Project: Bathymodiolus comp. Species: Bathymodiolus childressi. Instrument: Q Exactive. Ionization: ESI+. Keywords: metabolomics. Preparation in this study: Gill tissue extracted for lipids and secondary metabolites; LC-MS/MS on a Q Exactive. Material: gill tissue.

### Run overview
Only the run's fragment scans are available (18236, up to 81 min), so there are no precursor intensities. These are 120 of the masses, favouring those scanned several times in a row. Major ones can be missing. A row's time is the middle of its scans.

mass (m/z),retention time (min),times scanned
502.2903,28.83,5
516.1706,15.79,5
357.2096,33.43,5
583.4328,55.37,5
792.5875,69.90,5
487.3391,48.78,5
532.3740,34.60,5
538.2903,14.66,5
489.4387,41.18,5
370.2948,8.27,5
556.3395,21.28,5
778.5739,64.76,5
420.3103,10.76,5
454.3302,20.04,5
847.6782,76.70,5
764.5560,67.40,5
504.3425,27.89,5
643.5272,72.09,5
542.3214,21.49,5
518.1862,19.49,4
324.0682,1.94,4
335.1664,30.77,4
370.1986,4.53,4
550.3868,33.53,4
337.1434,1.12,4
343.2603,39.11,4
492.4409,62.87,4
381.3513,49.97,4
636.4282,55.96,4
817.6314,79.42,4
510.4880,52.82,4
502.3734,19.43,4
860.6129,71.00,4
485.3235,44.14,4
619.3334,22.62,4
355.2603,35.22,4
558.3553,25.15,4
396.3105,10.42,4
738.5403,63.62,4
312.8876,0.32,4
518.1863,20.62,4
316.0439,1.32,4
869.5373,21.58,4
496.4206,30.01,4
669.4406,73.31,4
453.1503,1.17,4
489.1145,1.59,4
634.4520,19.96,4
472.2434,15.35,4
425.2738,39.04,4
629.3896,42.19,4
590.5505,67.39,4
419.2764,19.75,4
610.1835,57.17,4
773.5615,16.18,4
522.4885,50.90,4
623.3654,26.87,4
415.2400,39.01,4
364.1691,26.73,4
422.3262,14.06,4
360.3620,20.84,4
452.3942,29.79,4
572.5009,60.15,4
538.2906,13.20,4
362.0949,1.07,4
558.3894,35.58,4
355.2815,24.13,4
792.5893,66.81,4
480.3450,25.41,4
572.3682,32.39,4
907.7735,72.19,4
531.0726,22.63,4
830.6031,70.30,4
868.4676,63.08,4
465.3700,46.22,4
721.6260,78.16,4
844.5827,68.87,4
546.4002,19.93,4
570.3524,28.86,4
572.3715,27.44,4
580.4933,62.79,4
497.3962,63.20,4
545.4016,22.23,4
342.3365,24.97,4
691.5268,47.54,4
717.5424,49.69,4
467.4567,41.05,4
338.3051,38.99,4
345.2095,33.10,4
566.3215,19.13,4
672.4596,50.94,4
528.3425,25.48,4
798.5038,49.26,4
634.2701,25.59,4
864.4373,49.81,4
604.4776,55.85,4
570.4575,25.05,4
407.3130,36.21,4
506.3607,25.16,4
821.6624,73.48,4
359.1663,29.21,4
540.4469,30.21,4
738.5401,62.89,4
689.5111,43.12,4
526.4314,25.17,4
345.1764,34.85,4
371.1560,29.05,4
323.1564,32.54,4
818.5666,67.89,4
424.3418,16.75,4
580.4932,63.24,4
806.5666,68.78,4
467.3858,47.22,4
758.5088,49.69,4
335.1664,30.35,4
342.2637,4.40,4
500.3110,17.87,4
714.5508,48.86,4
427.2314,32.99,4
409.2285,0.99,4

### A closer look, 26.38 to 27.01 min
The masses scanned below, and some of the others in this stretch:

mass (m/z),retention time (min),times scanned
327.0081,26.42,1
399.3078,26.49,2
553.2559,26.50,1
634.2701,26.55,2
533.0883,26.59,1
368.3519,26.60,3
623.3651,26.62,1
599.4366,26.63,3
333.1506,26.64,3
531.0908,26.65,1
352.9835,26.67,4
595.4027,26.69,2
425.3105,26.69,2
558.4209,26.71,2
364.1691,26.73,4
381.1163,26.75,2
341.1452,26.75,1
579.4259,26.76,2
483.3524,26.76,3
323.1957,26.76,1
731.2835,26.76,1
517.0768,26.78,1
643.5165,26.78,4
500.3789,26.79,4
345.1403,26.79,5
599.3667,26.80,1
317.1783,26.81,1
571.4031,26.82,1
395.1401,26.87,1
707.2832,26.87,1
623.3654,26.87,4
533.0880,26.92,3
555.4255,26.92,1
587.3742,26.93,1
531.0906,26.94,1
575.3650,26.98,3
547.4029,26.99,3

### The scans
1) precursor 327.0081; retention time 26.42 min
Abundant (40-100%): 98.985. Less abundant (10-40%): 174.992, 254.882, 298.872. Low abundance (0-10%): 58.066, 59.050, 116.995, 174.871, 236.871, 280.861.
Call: Ion formula probably C9H19Cl3O4P+. (p = 0.66).
Structure candidates for C9H18Cl3O4P [M+H]+, most likely first:
- 22% Tris(1-chloro-2-propyl)phosphate, CC(CCl)OP(=O)(OC(C)CCl)OC(C)CCl
- 78% other

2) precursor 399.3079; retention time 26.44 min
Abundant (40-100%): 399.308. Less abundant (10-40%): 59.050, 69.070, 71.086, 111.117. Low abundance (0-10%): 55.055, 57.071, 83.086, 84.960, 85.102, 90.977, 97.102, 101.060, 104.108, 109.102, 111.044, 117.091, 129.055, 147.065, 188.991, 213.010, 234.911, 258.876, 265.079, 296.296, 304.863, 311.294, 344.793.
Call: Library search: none. Formula candidates: C21H44NaO5+, score 0.09. Small ions: 129.055 C6H9O3+, 117.091 C6H13O2+, 111.117 C8H15+, 111.044 C6H7O2+, 109.102 C8H13+, 104.108 C5H14NO+, 101.060 C5H9O2+, 97.102 C7H13+, 85.102 C6H13+, 83.086 C6H11+, 71.086 C5H11+, 69.070 C5H9+, 55.055 C4H7+.

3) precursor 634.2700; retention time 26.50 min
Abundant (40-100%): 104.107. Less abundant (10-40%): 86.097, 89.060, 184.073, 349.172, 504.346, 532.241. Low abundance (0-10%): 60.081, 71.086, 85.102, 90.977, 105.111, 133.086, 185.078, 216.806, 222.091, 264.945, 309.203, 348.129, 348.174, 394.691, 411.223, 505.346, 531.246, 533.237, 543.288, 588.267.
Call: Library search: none. No confident formula. Small ions: 104.107 C5H14NO+, 89.060 C4H9O2+, 86.097 C5H12N+.

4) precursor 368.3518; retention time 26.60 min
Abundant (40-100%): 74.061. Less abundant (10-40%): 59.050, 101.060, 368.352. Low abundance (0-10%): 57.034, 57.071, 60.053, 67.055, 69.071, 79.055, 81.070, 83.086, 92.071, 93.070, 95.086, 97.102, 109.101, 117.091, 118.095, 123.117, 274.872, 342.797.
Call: Ion C23H46NO2+, likely [M+H]+ of C23H45NO2; structure open. (p = 0.81).
Peaks:
- 59.050 C3H7O+
- 74.061 C3H8NO+
- 81.070 C6H9+
- 95.086 C7H11+
- 101.060 C5H9O2+
- 368.352 precursor

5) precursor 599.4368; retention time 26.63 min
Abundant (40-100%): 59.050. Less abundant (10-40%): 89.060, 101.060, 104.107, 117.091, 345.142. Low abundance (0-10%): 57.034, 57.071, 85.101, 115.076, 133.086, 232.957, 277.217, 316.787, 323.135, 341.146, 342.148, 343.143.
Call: PPG (10), CC(O)COC(C)COC(C)COC(C)COC(C)COC(C)COC(C)COC(C)COC(C)COC(C)CO or a close isomer (C30H62O11, [M+H]+). (p = 0.92).
Peaks:
- 57.034 C3H5O+
- 59.050 C3H7O+
- 89.060 C4H9O2+
- 101.060 C5H9O2+
- 117.091 C6H13O2+
- 277.217 C18H29O2+
Structure candidates for C30H62O11 [M+H]+, most likely first:
- 35% PPG (10), CC(O)COC(C)COC(C)COC(C)COC(C)COC(C)COC(C)COC(C)COC(C)COC(C)CO
- 4% CC(O)COC(C)COC(C)COC(C)COC(C)COCC(C)OCC(C)OCC(C)OCC(C)OCC(C)O
- 61% other

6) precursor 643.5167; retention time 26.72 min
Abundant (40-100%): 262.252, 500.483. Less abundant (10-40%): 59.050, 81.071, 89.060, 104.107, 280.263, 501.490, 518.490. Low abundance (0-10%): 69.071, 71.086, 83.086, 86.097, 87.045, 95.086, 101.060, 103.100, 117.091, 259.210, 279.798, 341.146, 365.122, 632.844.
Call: [M+H]+ of C36H71N2O5P; a weak lead is CCCCCCCCCC=CCCC=CC(O)C(COP(=O)(O)CCN)NC(=O)CCCCCCCCCCCCCCC or something close to it. (p = 0.52).
Peaks:
- 59.050 C3H7O+
- 69.071 C5H9+
- 71.086 C5H11+
- 81.071 C6H9+
- 83.086 C6H11+
- 86.097 C5H12N+
- 87.045 C4H7O2+
- 95.086 C7H11+
- 101.060 C5H9O2+
- 104.107 C5H14NO+
- 500.483 C34H62NO+
Structure candidates for C36H71N2O5P [M+H]+, most likely first:
- 36% CCCCCCCCCC=CCCC=CC(O)C(COP(=O)(O)CCN)NC(=O)CCCCCCCCCCCCCCC
- 64% other

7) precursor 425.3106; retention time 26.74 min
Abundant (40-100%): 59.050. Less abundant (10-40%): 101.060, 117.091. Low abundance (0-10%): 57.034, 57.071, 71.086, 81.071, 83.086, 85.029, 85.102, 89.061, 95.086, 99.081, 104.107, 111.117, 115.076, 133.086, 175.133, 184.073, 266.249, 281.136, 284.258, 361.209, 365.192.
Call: Likely PPG (7), CC(O)COC(C)COC(C)COC(C)COC(C)COC(C)COC(C)CO (C21H44O8, [M+H]+). (p = 0.71).
Peaks:
- 57.034 C3H5O+
- 59.050 C3H7O+
- 89.061 C4H9O2+ from *COC(C)CO
- 101.060 C5H9O2+
- 117.091 C6H13O2+
Structure candidates for C21H44O8 [M+H]+, most likely first:
- 71% PPG (7), CC(O)COC(C)COC(C)COC(C)COC(C)COC(C)COC(C)CO
- 29% other

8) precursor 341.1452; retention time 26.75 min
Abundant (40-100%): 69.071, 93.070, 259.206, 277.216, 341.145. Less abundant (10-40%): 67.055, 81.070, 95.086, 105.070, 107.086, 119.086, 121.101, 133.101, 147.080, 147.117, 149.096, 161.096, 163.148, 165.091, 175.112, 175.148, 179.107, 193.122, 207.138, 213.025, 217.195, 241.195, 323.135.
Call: Ion formula probably C24H22P+. May be an in-source fragment.

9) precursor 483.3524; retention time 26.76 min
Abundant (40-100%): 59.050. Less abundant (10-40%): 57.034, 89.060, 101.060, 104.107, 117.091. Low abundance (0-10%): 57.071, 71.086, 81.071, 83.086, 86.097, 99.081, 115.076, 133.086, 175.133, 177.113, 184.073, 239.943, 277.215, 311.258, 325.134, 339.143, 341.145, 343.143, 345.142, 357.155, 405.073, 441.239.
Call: [M+H]+ of C24H50O9; a weak lead is CC(O)COC(C)COC(C)COC(C)COCC(C)OCC(C)OCC(C)OCC(C)O or something close to it. (p = 0.50).
Peaks:
- 57.034 C3H5O+
- 57.071 C4H9+
- 59.050 C3H7O+
- 89.060 C4H9O2+
- 101.060 C5H9O2+
- 117.091 C6H13O2+
- 133.086 C6H13O3+

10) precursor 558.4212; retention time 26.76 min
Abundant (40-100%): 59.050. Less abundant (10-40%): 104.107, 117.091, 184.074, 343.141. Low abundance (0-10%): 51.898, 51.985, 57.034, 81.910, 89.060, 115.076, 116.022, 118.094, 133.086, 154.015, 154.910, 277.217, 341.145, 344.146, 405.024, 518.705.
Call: Likely PPG (9), CC(O)COC(C)COC(C)COC(C)COC(C)COC(C)COC(C)COC(C)COC(C)CO (C27H56O10, [M+NH4]+). (p = 0.89).
Peaks:
- 57.034 C3H5O+
- 59.050 C3H7O+
- 89.060 C4H9O2+ from *COC(C)CO
- 117.091 C6H13O2+
Structure candidates for C27H56O10 [M+NH4]+, most likely first:
- 89% PPG (9), CC(O)COC(C)COC(C)COC(C)COC(C)COC(C)COC(C)COC(C)COC(C)CO
- 11% other

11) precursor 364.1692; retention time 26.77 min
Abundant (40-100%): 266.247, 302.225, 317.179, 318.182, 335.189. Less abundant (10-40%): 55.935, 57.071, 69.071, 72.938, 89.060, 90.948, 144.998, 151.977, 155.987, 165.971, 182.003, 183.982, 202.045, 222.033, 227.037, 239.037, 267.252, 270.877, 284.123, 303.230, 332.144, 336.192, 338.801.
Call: Likely iron adduct ion: FeC17H30N3O2+. A better scan would help confirm this. (p = 0.76)

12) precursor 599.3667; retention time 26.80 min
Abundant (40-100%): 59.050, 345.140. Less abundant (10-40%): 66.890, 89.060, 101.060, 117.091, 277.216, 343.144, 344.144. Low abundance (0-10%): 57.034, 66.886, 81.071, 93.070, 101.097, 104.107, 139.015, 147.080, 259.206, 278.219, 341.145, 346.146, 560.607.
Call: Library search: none. No confident formula. Small ions: 117.091 C6H13O2+, 104.107 C5H14NO+, 101.060 C5H9O2+, 93.070 C7H9+, 89.060 C4H9O2+.

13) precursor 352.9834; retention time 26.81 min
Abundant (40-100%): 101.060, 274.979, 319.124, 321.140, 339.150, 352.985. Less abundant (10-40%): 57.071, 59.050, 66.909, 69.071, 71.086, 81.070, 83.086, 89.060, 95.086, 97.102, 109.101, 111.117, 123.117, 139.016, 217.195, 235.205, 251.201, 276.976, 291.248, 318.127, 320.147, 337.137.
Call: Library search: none. No confident formula. Small ions: 123.117 C9H15+, 111.117 C8H15+, 109.101 C8H13+, 101.060 C5H9O2+, 97.102 C7H13+, 95.086 C7H11+, 89.060 C4H9O2+, 83.086 C6H11+, 81.070 C6H9+, 71.086 C5H11+, 69.071 C5H9+, 59.050 C3H7O+.

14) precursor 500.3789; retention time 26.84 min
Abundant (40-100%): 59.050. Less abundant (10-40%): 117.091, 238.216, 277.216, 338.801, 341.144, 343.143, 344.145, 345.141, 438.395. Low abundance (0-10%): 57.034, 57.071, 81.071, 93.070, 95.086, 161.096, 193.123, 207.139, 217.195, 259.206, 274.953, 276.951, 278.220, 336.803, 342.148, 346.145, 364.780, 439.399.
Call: Likely PPG (8), CC(O)COC(C)COC(C)COC(C)COC(C)COC(C)COC(C)COC(C)CO (C24H50O9, [M+NH4]+). (p = 0.81).
Peaks:
- 57.034 C3H5O+
- 57.071 C4H9+
- 59.050 C3H7O+
- 81.071 C6H9+
- 93.070 C7H9+
- 95.086 C7H11+
- 117.091 C6H13O2+
- 161.096 C11H13O+
- 193.123 C12H17O2+
- 207.139 C13H19O2+
- 217.195 C16H25+
- 238.216 C15H28NO+
- 259.206 C18H27O+
Structure candidates for C24H50O9 [M+NH4]+, most likely first:
- 81% PPG (8), CC(O)COC(C)COC(C)COC(C)COC(C)COC(C)COC(C)COC(C)CO
- 19% other

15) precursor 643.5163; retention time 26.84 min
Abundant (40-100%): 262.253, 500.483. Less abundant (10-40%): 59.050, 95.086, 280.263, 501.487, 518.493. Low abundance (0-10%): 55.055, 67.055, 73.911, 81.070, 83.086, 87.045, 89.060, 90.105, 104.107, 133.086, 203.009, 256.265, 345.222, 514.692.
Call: [M+H]+ of C36H71N2O5P; a weak lead is CCCCCCCCCC=CCCC=CC(O)C(COP(=O)(O)CCN)NC(=O)CCCCCCCCCCCCCCC or something close to it. (p = 0.52).
Peaks:
- 59.050 C3H7O+
- 67.055 C5H7+
- 87.045 C4H7O2+
- 95.086 C7H11+
- 104.107 C5H14NO+
- 262.253 C18H32N+
- 500.483 C34H62NO+
Structure candidates for C36H71N2O5P [M+H]+, most likely first:
- 37% CCCCCCCCCC=CCCC=CC(O)C(COP(=O)(O)CCN)NC(=O)CCCCCCCCCCCCCCC
- 63% other

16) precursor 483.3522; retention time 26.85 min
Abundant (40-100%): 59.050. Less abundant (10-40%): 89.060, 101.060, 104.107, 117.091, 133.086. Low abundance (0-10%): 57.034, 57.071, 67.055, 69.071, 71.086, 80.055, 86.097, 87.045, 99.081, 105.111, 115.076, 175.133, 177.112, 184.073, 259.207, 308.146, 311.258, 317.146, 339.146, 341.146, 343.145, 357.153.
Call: Ion C24H51O9+, likely [M+H]+ of C24H50O9; structure open. (p = 0.86). Likely class: Organooxygen compounds.
Peaks:
- 57.034 C3H5O+
- 59.050 C3H7O+
- 89.060 C4H9O2+
- 101.060 C5H9O2+
- 117.091 C6H13O2+
- 133.086 C6H13O3+

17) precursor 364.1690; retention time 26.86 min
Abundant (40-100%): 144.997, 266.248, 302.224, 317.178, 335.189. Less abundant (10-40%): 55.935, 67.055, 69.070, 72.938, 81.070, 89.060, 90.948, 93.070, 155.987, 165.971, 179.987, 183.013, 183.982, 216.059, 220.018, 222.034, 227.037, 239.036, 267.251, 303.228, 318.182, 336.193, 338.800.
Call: Likely iron adduct ion: FeC17H30N3O2+. A better scan would help confirm this. (p = 0.76)

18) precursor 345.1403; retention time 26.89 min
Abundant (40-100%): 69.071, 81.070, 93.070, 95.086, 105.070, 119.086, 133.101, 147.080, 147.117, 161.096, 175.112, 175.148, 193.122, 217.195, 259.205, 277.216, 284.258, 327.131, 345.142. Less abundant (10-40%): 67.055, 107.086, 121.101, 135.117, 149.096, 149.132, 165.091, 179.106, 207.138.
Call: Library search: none. No confident formula. Losses from the precursor: H2O to 327.131. Small ions: 161.096 C11H13O+, 149.096 C10H13O+, 147.117 C11H15+, 135.117 C10H15+, 133.101 C10H13+, 121.101 C9H13+, 119.086 C9H11+, 107.086 C8H11+, 105.070 C8H9+, 95.086 C7H11+, 93.070 C7H9+, 81.070 C6H9+, 69.071 C5H9+, 67.055 C5H7+.

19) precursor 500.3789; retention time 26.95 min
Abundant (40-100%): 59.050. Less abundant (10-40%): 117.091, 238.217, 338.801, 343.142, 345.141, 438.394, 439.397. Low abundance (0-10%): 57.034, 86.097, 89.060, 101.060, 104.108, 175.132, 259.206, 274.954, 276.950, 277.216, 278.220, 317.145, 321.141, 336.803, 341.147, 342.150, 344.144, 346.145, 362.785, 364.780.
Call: Likely PPG (8), CC(O)COC(C)COC(C)COC(C)COC(C)COC(C)COC(C)COC(C)CO (C24H50O9, [M+NH4]+). (p = 0.82). Likely class: Organooxygen compounds.
Peaks:
- 57.034 C3H5O+
- 59.050 C3H7O+
- 117.091 C6H13O2+
- 238.217 C15H28NO+
Structure candidates for C24H50O9 [M+NH4]+, most likely first:
- 82% PPG (8), CC(O)COC(C)COC(C)COC(C)COC(C)COC(C)COC(C)COC(C)CO
- 18% other

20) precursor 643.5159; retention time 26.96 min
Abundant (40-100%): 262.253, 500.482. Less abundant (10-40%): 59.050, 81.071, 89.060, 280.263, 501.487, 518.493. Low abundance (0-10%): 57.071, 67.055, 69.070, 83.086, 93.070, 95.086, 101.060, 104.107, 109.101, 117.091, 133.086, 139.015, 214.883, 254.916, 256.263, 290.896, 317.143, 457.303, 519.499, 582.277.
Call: Composition C36H72N2O5P+; not identified further.

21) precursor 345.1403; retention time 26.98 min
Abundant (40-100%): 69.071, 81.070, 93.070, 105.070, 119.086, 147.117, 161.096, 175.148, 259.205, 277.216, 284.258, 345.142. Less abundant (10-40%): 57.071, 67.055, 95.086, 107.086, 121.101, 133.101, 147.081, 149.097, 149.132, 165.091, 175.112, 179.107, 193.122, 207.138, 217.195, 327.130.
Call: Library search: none. No confident formula. Losses from the precursor: H2O to 327.130. Small ions: 161.096 C11H13O+, 149.132 C11H17+, 147.117 C11H15+, 133.101 C10H13+, 121.101 C9H13+, 119.086 C9H11+, 107.086 C8H11+, 105.070 C8H9+, 95.086 C7H11+, 93.070 C7H9+, 81.070 C6H9+, 69.071 C5H9+, 67.055 C5H7+.

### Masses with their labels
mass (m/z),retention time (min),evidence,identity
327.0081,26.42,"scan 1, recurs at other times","tentatively C9H19Cl3O4P+ (perhaps background, or a peak's tail)"
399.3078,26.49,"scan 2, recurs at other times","unknown (perhaps background, or a peak's tail)"
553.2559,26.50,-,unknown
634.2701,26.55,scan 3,unknown
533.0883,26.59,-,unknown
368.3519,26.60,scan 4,probably C23H45NO2 [M+H]+
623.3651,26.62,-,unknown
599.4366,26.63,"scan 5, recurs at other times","PPG (10) or an isomer, C30H62O11 [M+H]+, usually a lab contaminant (perhaps background, or a peak's tail)"
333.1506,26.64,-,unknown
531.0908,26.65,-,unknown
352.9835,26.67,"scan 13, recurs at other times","unknown (perhaps background, or a peak's tail)"
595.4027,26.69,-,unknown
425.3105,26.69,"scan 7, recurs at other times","likely PPG (7), C21H44O8 [M+H]+, usually a lab contaminant (perhaps background, or a peak's tail)"
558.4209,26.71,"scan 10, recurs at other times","likely PPG (9), C27H56O10 [M+NH4]+, usually a lab contaminant (perhaps background, or a peak's tail)"
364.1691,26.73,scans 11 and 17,probably an iron adduct ion
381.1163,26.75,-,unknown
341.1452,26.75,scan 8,tentatively C24H22P+
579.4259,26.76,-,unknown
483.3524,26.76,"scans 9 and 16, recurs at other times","tentatively CC(O)COC(C)COC(C)COC(C)COCC(C)OCC(C)OCC(C)OCC(C)O or an isomer, C24H50O9 [M+H]+ (perhaps background, or a peak's tail)"
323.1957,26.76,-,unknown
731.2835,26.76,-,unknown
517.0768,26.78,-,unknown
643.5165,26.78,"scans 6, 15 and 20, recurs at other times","tentatively CCCCCCCCCC=CCCC=CC(O)C(COP(=O)(O)CCN)NC(=O)CCCCCCCCCCCCCCC or an isomer, C36H71N2O5P [M+H]+ (perhaps background, or a peak's tail)"
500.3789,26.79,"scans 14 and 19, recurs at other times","likely PPG (8), C24H50O9 [M+NH4]+, usually a lab contaminant (perhaps background, or a peak's tail)"
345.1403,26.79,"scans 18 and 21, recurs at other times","unknown (perhaps background, or a peak's tail)"
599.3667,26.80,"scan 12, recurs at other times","unknown (perhaps background, or a peak's tail)"
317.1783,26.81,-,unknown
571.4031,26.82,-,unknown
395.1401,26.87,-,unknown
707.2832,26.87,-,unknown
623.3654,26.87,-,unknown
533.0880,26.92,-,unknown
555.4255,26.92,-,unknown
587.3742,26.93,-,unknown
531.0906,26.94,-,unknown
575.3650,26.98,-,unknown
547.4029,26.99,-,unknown